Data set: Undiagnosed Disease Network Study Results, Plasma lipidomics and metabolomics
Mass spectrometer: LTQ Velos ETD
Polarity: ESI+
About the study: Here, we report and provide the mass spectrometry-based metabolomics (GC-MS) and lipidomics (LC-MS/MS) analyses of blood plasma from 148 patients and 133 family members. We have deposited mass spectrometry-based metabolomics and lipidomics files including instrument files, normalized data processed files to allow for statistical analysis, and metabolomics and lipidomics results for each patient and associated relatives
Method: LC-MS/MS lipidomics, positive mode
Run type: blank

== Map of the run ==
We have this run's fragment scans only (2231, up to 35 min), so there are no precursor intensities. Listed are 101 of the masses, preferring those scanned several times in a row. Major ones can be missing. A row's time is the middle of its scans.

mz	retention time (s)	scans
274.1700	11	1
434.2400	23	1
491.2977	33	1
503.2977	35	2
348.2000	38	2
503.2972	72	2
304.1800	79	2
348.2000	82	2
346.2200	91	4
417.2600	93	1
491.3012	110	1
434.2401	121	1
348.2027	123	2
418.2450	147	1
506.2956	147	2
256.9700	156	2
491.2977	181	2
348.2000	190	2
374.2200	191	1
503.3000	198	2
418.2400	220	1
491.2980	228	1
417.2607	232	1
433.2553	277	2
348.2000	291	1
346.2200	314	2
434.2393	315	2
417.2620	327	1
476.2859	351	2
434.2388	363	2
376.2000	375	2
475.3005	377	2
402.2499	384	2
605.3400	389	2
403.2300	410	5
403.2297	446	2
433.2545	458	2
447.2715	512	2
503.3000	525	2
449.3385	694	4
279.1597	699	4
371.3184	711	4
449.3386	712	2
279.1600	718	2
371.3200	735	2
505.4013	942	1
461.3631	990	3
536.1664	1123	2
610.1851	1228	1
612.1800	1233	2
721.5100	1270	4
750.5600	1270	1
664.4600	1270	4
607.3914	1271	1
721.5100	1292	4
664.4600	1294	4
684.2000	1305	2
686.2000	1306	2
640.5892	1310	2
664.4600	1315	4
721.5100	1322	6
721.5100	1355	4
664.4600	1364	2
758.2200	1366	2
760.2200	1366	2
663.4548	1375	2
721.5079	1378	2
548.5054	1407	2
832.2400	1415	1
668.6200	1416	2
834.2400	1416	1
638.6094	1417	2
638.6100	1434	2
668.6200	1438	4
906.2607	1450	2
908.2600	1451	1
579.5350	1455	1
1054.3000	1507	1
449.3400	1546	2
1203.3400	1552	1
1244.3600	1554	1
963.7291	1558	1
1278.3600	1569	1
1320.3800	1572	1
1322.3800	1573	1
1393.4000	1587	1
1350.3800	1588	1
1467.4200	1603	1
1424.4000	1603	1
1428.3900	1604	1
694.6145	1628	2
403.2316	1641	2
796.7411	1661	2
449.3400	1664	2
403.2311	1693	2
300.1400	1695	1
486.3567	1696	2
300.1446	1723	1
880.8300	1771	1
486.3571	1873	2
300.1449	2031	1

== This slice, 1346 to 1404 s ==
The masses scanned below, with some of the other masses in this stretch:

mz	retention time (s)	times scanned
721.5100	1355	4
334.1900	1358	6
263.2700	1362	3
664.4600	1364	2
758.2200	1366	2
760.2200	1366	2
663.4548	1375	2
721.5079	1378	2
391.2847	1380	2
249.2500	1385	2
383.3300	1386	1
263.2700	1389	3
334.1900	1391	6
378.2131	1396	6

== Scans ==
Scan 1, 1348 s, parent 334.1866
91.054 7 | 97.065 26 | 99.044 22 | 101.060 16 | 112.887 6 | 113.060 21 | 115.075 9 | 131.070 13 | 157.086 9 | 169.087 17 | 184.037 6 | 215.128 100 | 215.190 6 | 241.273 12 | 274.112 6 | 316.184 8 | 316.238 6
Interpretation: Ion formula probably C15H28NO7+. The call may need more than this one scan.

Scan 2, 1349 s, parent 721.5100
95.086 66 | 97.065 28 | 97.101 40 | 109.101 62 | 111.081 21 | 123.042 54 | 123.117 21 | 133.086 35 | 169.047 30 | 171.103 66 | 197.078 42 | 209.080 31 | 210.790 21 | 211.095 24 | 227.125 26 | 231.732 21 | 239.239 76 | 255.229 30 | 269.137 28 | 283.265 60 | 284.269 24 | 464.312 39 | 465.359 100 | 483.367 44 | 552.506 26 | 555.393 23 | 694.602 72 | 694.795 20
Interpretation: Small ions: 171.103 C9H15O3+, 133.086 C6H13O3+, 109.101 C8H13+, 97.101 C7H13+, 95.086 C7H11+. Commonly read as 133.086 (polyethylene glycol unit), though other structures fit.

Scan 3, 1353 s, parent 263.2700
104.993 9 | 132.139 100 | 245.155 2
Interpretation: Ion formula probably C14H35N2O2+.

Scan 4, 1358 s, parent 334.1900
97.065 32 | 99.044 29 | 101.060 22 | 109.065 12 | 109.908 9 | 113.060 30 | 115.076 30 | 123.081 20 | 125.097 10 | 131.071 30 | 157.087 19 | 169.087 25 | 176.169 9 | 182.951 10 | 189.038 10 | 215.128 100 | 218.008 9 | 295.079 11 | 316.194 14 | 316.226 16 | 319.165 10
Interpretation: Small ions: 169.087 C9H13O3+, 131.071 C6H11O3+, 115.076 C6H11O2+, 113.060 C6H9O2+, 99.044 C5H7O2+.

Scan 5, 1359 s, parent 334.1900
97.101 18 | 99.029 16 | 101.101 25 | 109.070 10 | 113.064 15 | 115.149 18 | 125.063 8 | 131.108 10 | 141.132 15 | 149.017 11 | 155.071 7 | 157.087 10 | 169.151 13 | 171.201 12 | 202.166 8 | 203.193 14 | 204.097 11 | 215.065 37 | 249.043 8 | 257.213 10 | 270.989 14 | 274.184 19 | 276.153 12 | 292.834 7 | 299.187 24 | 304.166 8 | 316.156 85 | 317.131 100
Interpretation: Small ions: 157.087 C8H13O3+, 155.071 C8H11O3+, 115.149 C8H19+, 97.101 C7H13+.

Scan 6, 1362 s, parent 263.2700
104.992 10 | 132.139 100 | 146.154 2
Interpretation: Ion formula probably C14H35N2O2+.

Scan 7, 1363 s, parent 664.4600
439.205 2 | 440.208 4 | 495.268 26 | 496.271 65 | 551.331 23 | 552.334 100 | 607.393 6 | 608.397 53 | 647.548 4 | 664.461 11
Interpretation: Neutral losses: C4H8 to 608.397. Ion formula probably C42H64O4P+. The selected precursor is its M+1 isotope peak.

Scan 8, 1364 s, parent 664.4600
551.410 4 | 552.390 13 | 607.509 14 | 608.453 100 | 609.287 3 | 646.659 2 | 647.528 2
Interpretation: Ion formula probably C42H64O4P+. The selected precursor is its M+1 isotope peak.

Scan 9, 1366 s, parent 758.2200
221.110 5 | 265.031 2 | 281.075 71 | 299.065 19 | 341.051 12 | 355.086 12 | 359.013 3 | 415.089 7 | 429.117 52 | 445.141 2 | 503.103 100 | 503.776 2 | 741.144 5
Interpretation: Reads as siloxane background ion. This scan alone may not settle the call.

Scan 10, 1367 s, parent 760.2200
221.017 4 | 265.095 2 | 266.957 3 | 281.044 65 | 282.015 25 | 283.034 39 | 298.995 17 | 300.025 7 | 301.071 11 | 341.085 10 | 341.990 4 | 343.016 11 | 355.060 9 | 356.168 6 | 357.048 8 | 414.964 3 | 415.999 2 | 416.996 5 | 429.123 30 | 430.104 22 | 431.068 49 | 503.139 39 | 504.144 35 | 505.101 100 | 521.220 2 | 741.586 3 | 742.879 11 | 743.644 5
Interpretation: Reads as siloxane background ion. This scan alone may not settle the call.

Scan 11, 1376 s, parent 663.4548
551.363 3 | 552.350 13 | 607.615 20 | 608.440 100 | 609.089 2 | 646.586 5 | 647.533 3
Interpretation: Composition C42H64O4P+; not identified further. This scan alone may not settle the call.

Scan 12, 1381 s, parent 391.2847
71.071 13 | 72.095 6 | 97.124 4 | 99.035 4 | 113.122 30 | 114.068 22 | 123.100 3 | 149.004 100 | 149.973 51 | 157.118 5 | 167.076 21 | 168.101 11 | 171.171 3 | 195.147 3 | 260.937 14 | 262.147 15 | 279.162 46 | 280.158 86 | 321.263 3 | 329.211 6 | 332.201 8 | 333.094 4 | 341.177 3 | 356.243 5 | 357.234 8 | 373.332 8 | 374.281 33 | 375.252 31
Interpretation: Ion formula probably C24H39O4+. Much of the strong signal is not assigned to this ion.

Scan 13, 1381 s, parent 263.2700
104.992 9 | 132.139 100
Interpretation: Ion formula probably C14H35N2O2+.

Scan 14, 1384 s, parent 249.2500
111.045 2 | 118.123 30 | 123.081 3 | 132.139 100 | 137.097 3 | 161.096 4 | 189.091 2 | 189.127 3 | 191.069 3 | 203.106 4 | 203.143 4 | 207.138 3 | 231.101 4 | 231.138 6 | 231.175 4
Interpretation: No confident match or formula.

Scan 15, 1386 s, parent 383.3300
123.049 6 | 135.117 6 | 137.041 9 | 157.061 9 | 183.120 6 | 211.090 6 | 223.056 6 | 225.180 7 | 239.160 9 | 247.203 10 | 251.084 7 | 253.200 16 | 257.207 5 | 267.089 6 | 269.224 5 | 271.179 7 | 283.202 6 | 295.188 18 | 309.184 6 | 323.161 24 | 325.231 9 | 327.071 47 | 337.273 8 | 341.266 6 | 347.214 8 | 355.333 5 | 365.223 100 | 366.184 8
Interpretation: Small ions: 157.061 C6H9N2O3+, 135.117 C10H15+.

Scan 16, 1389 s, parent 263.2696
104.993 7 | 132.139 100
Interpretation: Ion formula probably C14H35N2O2+.

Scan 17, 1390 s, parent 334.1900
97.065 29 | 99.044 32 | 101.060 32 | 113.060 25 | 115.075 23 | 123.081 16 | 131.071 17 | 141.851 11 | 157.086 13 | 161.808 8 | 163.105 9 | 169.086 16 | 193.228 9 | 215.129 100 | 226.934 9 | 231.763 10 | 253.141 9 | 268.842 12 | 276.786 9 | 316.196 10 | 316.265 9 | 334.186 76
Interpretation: Small ions: 131.071 C6H11O3+, 115.075 C6H11O2+, 113.060 C6H9O2+, 101.060 C5H9O2+, 99.044 C5H7O2+.

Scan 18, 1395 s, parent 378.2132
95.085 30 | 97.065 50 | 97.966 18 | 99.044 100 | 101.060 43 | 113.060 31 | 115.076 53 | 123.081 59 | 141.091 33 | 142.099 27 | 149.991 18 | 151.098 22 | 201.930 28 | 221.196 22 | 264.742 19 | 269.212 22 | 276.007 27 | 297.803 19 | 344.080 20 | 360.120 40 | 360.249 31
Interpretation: Small ions: 141.091 C8H13O2+, 123.081 C8H11O+, 115.076 C6H11O2+, 101.060 C5H9O2+, 99.044 C5H7O2+. Ranked ion formulas (unconfirmed): C17H32NO8+, score 0.49.

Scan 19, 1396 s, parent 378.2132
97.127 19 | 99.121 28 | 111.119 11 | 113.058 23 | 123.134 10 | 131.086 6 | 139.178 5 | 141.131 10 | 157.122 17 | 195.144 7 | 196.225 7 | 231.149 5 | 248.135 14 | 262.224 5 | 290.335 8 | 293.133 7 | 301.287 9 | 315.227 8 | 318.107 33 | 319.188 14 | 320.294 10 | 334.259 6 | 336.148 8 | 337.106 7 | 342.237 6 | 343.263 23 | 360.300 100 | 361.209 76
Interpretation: Small ions: 131.086 C10H11+.

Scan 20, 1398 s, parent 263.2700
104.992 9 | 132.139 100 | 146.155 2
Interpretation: Ion formula probably C14H35N2O2+.

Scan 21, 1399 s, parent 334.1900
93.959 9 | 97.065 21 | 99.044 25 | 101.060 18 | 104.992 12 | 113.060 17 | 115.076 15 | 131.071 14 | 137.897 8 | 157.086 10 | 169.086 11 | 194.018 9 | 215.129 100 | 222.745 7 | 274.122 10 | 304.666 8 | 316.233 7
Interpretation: Small ions: 131.071 C6H11O3+, 115.076 C6H11O2+, 113.060 C6H9O2+, 99.044 C5H7O2+, 97.065 C6H9O+.

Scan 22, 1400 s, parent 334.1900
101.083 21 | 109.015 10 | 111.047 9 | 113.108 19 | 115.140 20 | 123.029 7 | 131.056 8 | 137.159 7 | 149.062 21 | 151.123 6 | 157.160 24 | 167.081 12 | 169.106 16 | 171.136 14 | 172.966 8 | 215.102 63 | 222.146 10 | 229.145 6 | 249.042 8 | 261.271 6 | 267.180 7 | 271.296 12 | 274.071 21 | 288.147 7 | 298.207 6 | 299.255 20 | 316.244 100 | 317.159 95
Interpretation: Small ions: 151.123 C9H15N2+, 113.108 C6H13N2+.

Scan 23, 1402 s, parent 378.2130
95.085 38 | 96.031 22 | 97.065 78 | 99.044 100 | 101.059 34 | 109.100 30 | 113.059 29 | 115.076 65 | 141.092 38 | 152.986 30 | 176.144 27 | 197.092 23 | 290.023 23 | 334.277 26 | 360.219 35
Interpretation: Small ions: 141.092 C8H13O2+, 115.076 C6H11O2+, 99.044 C5H7O2+, 97.065 C6H9O+, 95.085 C7H11+.

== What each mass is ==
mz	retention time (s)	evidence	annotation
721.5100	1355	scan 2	no label
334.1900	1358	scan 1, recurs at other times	tentatively C15H28NO7+ (perhaps background, or a peak's tail)
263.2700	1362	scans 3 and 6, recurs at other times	tentatively C14H35N2O2+ (perhaps background, or a peak's tail)
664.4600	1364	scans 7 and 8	perhaps an isotope peak of C42H64O4P+
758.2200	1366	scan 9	probably a siloxane background ion
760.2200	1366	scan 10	probably a siloxane background ion
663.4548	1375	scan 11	probably C42H64O4P+
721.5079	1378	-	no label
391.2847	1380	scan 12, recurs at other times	tentatively C24H39O4+ (the spectrum may be mixed) (perhaps background, or a peak's tail)
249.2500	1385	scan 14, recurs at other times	no label (perhaps background, or a peak's tail)
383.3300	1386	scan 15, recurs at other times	no label (perhaps background, or a peak's tail)
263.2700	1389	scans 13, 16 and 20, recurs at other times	tentatively C14H35N2O2+ (perhaps background, or a peak's tail)
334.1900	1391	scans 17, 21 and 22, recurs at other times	no label (perhaps background, or a peak's tail)
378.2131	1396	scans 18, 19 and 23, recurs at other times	no label (perhaps background, or a peak's tail)